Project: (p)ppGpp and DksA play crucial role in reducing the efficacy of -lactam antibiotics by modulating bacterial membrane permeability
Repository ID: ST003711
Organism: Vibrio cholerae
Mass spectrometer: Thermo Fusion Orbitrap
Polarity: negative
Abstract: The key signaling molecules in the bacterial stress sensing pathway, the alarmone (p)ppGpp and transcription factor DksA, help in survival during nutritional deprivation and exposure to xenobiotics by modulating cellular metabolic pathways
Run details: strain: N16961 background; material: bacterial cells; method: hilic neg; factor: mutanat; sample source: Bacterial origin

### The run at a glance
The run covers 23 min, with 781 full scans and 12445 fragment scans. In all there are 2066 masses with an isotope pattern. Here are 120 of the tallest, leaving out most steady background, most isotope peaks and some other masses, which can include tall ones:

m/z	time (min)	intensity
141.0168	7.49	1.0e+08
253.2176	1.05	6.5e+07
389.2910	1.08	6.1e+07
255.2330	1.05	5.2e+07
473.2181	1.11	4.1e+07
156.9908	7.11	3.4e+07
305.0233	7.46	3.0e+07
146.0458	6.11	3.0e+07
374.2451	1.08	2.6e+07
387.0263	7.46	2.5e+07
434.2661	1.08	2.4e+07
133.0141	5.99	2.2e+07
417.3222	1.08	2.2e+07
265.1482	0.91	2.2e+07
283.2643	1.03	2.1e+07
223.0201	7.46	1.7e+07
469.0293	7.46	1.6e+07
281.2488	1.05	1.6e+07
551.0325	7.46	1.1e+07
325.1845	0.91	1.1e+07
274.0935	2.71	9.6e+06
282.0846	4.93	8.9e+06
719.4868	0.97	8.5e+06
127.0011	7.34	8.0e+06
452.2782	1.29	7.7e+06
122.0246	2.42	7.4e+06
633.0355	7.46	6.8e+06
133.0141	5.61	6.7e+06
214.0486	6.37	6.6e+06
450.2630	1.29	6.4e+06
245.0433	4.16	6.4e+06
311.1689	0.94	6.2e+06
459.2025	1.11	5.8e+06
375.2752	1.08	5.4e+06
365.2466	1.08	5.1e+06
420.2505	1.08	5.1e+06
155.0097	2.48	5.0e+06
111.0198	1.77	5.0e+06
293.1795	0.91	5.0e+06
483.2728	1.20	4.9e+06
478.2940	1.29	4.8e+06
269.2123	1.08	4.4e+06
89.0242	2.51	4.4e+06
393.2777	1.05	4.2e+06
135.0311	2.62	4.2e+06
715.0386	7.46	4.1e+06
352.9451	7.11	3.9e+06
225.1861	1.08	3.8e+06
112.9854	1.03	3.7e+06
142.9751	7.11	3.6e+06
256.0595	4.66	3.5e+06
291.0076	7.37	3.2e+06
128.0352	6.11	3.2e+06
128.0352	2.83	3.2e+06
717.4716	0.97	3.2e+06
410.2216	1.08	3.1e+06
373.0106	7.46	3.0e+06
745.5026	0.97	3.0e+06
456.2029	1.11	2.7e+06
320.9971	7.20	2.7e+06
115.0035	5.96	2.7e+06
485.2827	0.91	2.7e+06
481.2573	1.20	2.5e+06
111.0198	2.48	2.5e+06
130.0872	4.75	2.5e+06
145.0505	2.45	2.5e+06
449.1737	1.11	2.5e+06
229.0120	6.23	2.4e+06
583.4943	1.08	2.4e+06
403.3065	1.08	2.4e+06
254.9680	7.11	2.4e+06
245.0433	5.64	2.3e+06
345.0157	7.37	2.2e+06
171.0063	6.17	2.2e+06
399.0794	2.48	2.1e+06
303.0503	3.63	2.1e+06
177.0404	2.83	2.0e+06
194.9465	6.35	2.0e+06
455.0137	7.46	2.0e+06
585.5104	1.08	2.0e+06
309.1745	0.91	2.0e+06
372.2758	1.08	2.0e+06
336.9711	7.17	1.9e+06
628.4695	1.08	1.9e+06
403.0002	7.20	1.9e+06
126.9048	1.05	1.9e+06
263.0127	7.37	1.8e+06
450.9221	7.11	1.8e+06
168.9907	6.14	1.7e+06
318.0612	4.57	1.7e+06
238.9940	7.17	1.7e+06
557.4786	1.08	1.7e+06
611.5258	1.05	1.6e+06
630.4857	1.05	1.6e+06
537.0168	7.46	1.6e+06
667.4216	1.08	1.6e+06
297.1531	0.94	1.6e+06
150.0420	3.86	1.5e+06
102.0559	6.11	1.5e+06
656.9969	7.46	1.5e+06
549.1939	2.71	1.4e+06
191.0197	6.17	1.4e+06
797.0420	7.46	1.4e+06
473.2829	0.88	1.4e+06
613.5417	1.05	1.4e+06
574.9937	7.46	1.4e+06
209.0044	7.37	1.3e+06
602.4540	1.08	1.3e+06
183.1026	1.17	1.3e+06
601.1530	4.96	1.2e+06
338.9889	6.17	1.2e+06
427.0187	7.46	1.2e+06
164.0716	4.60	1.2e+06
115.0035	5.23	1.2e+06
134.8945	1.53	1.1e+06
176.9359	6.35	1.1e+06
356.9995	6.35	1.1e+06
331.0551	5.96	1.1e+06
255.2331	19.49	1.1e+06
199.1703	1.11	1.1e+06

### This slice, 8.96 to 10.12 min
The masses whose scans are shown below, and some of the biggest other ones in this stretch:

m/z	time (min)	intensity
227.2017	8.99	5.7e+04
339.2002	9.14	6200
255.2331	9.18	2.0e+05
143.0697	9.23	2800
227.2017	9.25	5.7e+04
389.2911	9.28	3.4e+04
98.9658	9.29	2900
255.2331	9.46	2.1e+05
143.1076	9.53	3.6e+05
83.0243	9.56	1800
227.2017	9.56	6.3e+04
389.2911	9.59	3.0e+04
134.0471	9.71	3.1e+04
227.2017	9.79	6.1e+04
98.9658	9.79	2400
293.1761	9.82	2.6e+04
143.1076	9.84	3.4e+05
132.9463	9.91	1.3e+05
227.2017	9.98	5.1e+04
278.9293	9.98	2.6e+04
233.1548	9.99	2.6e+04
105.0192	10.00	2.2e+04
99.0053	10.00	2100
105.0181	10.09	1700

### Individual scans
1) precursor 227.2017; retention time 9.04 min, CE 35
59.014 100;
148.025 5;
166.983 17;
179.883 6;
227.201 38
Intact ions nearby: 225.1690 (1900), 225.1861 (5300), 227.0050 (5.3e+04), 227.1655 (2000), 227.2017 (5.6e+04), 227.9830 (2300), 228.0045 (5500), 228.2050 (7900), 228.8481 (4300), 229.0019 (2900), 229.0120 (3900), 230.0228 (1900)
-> Ion C14H27O2-, likely [M-H]- of C14H28O2; structure open. Confidence 0.97. Class: Fatty Acyls.
Assigned peaks:
  59.014 = C2H3O2-
  227.201 = precursor
Possible structures for C14H28O2 [M-H]- (probability):
  Myristic acid, CCCCCCCCCCCCCC(=O)O 29%
  Dodecyl acetate, CCCCCCCCCCCCOC(C)=O 12%
  not listed 59%

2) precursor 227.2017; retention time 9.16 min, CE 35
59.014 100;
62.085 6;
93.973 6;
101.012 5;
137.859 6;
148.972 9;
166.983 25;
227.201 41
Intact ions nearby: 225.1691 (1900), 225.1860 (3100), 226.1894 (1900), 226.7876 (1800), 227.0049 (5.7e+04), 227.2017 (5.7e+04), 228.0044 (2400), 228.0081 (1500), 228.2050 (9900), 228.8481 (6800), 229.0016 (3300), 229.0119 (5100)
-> Ion C14H27O2-, likely [M-H]- of C14H28O2; structure open. Confidence 0.93. Class: Fatty Acyls.
Assigned peaks:
  59.014 = C2H3O2-
  227.201 = precursor
Possible structures for C14H28O2 [M-H]- (probability):
  Dodecyl acetate, CCCCCCCCCCCCOC(C)=O 11%
  Myristic acid, CCCCCCCCCCCCCC(=O)O 10%
  not listed 79%

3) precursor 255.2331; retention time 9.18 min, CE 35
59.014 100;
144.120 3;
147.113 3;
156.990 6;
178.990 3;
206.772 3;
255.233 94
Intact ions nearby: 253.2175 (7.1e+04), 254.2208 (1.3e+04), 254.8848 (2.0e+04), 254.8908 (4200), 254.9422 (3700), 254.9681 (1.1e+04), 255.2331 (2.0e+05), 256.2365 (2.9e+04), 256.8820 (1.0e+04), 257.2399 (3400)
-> Ion formula C16H31O2-; adduct and structure open. Confidence 0.96.
Assigned peaks:
  59.014 = C2H3O2-
  255.233 = precursor

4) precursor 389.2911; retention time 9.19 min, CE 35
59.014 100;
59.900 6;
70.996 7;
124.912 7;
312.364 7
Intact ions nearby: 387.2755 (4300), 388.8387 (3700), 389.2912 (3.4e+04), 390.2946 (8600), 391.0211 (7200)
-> Ion formula C21H41O6-; adduct and structure open. Confidence 0.93.
Assigned peaks:
  59.014 = C2H3O2-

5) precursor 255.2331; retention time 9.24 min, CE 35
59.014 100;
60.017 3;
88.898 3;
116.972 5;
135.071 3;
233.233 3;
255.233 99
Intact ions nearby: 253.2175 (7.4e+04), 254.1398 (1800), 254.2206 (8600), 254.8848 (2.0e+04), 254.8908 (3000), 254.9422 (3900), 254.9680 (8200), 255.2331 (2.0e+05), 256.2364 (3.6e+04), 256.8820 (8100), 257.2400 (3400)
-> Ion C16H31O2-, likely [M-H]- of C16H32O2; structure open. Confidence 0.94.
Assigned peaks:
  59.014 = C2H3O2-
  255.233 = precursor
Possible structures for C16H32O2 [M-H]- (probability):
  Tetradecyl acetate, CCCCCCCCCCCCCCOC(C)=O 15%
  tetradecan-2-yl acetate, CCCCCCCCCCCCC(C)OC(C)=O 4%
  tetradecan-6-yl acetate, CCCCCCCCC(CCCCC)OC(C)=O 4%
  tetradecan-7-yl acetate, CCCCCCCC(CCCCCC)OC(C)=O 3%
  not listed 74%

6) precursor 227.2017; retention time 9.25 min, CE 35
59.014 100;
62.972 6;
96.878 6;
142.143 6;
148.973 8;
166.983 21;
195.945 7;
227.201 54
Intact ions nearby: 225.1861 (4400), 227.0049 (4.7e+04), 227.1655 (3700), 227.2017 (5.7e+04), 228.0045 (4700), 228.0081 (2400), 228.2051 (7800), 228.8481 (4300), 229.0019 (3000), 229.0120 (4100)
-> Ion C14H27O2-, likely [M-H]- of C14H28O2; structure open. Confidence 0.93. Class: Fatty Acyls.
Assigned peaks:
  59.014 = C2H3O2-
  227.201 = precursor
Possible structures for C14H28O2 [M-H]- (probability):
  Dodecyl acetate, CCCCCCCCCCCCOC(C)=O 11%
  Myristic acid, CCCCCCCCCCCCCC(=O)O 10%
  not listed 79%

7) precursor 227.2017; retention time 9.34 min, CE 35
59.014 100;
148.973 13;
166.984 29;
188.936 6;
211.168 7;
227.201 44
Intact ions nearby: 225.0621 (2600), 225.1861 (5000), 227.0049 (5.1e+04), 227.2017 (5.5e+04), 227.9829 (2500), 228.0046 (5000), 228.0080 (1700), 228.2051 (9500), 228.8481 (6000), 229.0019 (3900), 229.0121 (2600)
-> Ion C14H27O2-, likely [M-H]- of C14H28O2; structure open. Confidence 0.94. Class: Fatty Acyls.
Assigned peaks:
  59.014 = C2H3O2-
  227.201 = precursor
Possible structures for C14H28O2 [M-H]- (probability):
  Dodecyl acetate, CCCCCCCCCCCCOC(C)=O 11%
  Myristic acid, CCCCCCCCCCCCCC(=O)O 10%
  not listed 79%

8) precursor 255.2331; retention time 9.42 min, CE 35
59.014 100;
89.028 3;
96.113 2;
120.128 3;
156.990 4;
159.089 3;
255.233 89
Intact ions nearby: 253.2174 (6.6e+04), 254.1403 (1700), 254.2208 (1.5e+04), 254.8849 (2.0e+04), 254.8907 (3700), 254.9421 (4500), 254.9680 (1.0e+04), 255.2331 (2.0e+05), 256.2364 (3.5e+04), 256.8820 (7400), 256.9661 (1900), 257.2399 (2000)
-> Ion C16H31O2-, likely [M-H]- of C16H32O2; structure open. Confidence 0.91.
Assigned peaks:
  59.014 = C2H3O2-
  255.233 = precursor
Possible structures for C16H32O2 [M-H]- (probability):
  Tetradecyl acetate, CCCCCCCCCCCCCCOC(C)=O 13%
  tetradecan-2-yl acetate, CCCCCCCCCCCCC(C)OC(C)=O 4%
  tetradecan-6-yl acetate, CCCCCCCCC(CCCCC)OC(C)=O 3%
  tetradecan-7-yl acetate, CCCCCCCC(CCCCCC)OC(C)=O 3%
  not listed 77%

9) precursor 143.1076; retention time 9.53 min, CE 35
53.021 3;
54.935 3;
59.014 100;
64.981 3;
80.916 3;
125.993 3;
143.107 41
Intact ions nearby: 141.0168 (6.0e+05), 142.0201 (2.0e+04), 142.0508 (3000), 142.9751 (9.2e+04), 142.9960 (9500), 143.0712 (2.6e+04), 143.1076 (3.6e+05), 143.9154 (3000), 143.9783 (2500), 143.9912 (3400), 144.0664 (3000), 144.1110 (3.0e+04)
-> Ion C8H15O2-, likely [M-H]- of C8H16O2; structure open. Confidence 0.95.
Assigned peaks:
  59.014 = C2H3O2- loss of C6H12
  143.107 = precursor
Possible structures for C8H16O2 [M-H]- (probability):
  Hexyl acetate, CCCCCCOC(C)=O 25%
  not listed 75%

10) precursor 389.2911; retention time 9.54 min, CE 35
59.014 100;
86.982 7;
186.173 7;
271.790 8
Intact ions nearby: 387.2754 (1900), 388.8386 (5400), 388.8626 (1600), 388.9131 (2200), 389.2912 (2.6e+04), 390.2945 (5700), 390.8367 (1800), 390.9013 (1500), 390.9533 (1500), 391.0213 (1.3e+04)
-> Ion formula C21H41O6-; adduct and structure open. Confidence 0.97.
Assigned peaks:
  59.014 = C2H3O2-

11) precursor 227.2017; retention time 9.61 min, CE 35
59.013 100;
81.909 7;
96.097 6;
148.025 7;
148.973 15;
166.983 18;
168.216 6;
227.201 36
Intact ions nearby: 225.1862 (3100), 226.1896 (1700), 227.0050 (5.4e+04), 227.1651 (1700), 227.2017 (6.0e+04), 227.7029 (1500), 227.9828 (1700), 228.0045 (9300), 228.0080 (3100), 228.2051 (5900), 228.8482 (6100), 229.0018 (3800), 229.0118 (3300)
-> Ion C14H27O2-, likely [M-H]- of C14H28O2; structure open. Confidence 0.93. Class: Fatty Acyls.
Assigned peaks:
  59.013 = C2H3O2-
  227.201 = precursor
Possible structures for C14H28O2 [M-H]- (probability):
  Dodecyl acetate, CCCCCCCCCCCCOC(C)=O 11%
  Myristic acid, CCCCCCCCCCCCCC(=O)O 10%
  not listed 79%

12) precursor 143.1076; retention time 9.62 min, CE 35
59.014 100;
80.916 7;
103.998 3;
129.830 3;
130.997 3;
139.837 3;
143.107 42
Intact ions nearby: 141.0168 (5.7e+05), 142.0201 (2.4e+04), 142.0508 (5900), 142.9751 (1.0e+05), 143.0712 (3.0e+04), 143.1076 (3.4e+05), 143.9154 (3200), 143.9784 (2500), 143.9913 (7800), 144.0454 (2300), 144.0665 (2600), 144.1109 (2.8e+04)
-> Ion C8H15O2-, likely [M-H]- of C8H16O2; structure open. Confidence 0.95.
Assigned peaks:
  59.014 = C2H3O2- loss of C6H12
  143.107 = precursor
Possible structures for C8H16O2 [M-H]- (probability):
  Hexyl acetate, CCCCCCOC(C)=O 25%
  not listed 75%

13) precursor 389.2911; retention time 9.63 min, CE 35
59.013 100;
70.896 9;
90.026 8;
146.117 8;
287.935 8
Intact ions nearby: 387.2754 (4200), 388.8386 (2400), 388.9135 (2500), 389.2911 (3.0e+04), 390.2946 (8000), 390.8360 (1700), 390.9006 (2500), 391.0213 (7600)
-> Ion formula C21H41O6-; adduct and structure open. Confidence 0.93.
Assigned peaks:
  59.013 = C2H3O2-

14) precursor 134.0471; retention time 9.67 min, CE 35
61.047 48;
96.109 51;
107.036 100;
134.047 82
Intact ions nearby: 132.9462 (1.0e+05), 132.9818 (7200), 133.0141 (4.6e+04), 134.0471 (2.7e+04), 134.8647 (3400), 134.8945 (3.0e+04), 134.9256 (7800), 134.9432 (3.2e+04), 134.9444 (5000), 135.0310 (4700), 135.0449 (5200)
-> Ion formula C5H4N5-; adduct and structure open. Confidence 1.00.
Assigned peaks:
  107.036 = C4H3N4- loss of HCN
  134.047 = precursor

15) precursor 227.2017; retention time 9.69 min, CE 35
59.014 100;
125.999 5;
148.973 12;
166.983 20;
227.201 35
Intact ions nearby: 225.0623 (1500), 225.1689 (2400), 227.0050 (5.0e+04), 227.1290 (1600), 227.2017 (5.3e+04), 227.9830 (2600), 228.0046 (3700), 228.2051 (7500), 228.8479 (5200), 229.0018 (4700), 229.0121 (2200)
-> Ion C14H27O2-, likely [M-H]- of C14H28O2; structure open. Confidence 0.94. Class: Fatty Acyls.
Assigned peaks:
  59.014 = C2H3O2-
  227.201 = precursor
Possible structures for C14H28O2 [M-H]- (probability):
  Dodecyl acetate, CCCCCCCCCCCCOC(C)=O 11%
  Myristic acid, CCCCCCCCCCCCCC(=O)O 10%
  not listed 79%

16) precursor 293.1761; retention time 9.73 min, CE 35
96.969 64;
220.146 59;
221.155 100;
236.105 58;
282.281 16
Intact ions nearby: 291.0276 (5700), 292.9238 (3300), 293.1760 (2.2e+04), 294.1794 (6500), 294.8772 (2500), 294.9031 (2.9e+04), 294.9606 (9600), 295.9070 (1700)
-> Ion formula C17H25O4-; adduct and structure open. Confidence 1.00.
Assigned peaks:
  220.146 = C14H20O2-•
  221.155 = C14H21O2- loss of C3H4O2
  236.105 = C13H16O4-•

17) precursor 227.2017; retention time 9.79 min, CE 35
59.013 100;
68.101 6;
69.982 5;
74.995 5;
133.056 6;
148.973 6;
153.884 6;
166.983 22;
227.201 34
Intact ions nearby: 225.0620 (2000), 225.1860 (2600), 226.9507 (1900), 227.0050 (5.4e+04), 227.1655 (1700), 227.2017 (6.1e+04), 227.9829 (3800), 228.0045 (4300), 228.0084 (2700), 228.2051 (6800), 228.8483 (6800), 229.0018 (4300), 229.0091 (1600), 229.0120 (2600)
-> Ion C14H27O2-, likely [M-H]- of C14H28O2; structure open. Confidence 0.93. Class: Fatty Acyls.
Assigned peaks:
  59.013 = C2H3O2-
  227.201 = precursor
Possible structures for C14H28O2 [M-H]- (probability):
  Dodecyl acetate, CCCCCCCCCCCCOC(C)=O 11%
  Myristic acid, CCCCCCCCCCCCCC(=O)O 10%
  not listed 79%

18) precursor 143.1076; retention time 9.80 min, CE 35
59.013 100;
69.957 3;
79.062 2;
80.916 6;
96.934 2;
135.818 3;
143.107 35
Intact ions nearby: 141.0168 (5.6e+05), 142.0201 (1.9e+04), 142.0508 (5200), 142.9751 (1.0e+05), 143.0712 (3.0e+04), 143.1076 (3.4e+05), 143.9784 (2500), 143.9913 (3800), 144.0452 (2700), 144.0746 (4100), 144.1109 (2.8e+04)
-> Ion C8H15O2-, likely [M-H]- of C8H16O2; structure open. Confidence 0.95.
Assigned peaks:
  59.013 = C2H3O2- loss of C6H12
  143.107 = precursor
Possible structures for C8H16O2 [M-H]- (probability):
  Hexyl acetate, CCCCCCOC(C)=O 25%
  not listed 75%

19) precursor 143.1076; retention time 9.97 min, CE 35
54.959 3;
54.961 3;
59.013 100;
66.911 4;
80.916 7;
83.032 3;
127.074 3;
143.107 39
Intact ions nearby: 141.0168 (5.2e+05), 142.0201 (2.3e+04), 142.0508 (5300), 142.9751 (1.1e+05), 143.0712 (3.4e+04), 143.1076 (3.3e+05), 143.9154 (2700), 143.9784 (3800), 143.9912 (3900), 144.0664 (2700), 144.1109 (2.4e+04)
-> Ion C8H15O2-, likely [M-H]- of C8H16O2; structure open. Confidence 0.95.
Assigned peaks:
  59.013 = C2H3O2- loss of C6H12
  143.107 = precursor
Possible structures for C8H16O2 [M-H]- (probability):
  Hexyl acetate, CCCCCCOC(C)=O 25%
  not listed 75%

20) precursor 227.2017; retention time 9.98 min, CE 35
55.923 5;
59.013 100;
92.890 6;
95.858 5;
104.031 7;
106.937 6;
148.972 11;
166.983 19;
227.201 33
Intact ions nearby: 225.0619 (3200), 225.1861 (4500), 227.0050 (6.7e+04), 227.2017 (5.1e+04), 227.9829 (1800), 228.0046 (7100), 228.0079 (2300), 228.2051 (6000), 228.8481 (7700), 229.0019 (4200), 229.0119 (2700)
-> Ion C14H27O2-, likely [M-H]- of C14H28O2; structure open. Confidence 0.93. Class: Fatty Acyls.
Assigned peaks:
  59.013 = C2H3O2-
  227.201 = precursor
Possible structures for C14H28O2 [M-H]- (probability):
  Dodecyl acetate, CCCCCCCCCCCCOC(C)=O 11%
  Myristic acid, CCCCCCCCCCCCCC(=O)O 10%
  not listed 79%

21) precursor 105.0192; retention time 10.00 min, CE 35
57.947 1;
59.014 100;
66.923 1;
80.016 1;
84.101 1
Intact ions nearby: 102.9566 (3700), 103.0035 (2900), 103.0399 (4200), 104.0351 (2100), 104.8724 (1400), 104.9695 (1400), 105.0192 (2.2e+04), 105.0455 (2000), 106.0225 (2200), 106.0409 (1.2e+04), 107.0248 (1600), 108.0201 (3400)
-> Ion formula C3H5O4-; adduct and structure open. Confidence 1.00.
Assigned peaks:
  59.014 = C2H3O2- loss of CH2O2

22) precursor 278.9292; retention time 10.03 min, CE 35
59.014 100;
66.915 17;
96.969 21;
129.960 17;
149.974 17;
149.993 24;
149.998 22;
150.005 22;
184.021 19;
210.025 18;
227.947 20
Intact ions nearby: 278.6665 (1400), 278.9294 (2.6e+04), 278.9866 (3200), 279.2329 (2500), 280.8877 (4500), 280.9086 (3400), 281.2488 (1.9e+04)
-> Reads as salt cluster ion (C4H6O8ClNaK-). This scan alone may not settle the call. Confidence 0.94.

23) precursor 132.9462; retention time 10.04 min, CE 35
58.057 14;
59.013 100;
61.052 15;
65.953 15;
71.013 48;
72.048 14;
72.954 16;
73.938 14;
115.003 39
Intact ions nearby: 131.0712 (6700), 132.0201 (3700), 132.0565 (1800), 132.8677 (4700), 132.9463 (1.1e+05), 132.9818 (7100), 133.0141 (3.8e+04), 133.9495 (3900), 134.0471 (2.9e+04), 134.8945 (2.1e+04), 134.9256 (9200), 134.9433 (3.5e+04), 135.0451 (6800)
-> Formula: undetermined. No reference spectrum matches.

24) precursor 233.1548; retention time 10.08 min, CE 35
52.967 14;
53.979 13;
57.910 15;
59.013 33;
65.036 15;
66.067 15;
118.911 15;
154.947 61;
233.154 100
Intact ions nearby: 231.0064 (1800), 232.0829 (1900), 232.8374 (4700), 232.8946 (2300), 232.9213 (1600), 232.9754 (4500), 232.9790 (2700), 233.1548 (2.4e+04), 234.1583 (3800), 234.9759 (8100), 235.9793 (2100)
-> Best ion formula, uncertain: C15H21O2-.

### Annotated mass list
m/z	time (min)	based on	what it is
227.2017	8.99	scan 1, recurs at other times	probably C14H28O2 [M-H]- (perhaps background, or a peak's tail)
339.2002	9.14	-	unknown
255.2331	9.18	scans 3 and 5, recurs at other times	probably C16H32O2 [M-H]- (perhaps background, or a peak's tail)
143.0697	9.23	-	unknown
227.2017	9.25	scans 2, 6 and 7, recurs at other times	probably C14H28O2 [M-H]- (perhaps background, or a peak's tail)
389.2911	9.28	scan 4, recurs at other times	C21H41O6- (perhaps background, or a peak's tail)
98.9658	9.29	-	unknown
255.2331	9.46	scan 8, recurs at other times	probably C16H32O2 [M-H]- (perhaps background, or a peak's tail)
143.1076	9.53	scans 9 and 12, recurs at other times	probably C8H16O2 [M-H]- (perhaps background, or a peak's tail)
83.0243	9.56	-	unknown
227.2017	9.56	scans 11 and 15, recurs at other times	probably C14H28O2 [M-H]- (perhaps background, or a peak's tail)
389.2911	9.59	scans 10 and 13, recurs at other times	C21H41O6- (perhaps background, or a peak's tail)
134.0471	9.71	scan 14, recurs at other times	C5H4N5- (perhaps background, or a peak's tail)
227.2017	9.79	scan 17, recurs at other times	probably C14H28O2 [M-H]- (perhaps background, or a peak's tail)
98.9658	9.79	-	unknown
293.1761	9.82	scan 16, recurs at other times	C17H25O4- (perhaps background, or a peak's tail)
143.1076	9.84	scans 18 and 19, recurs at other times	probably C8H16O2 [M-H]- (perhaps background, or a peak's tail)
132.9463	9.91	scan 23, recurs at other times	unknown (perhaps background, or a peak's tail)
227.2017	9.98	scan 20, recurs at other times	probably C14H28O2 [M-H]- (perhaps background, or a peak's tail)
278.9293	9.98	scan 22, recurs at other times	probably a salt cluster ion (perhaps background, or a peak's tail)
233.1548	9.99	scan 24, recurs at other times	tentatively C15H21O2- (perhaps background, or a peak's tail)
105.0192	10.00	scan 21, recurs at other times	C3H5O4- (perhaps background, or a peak's tail)
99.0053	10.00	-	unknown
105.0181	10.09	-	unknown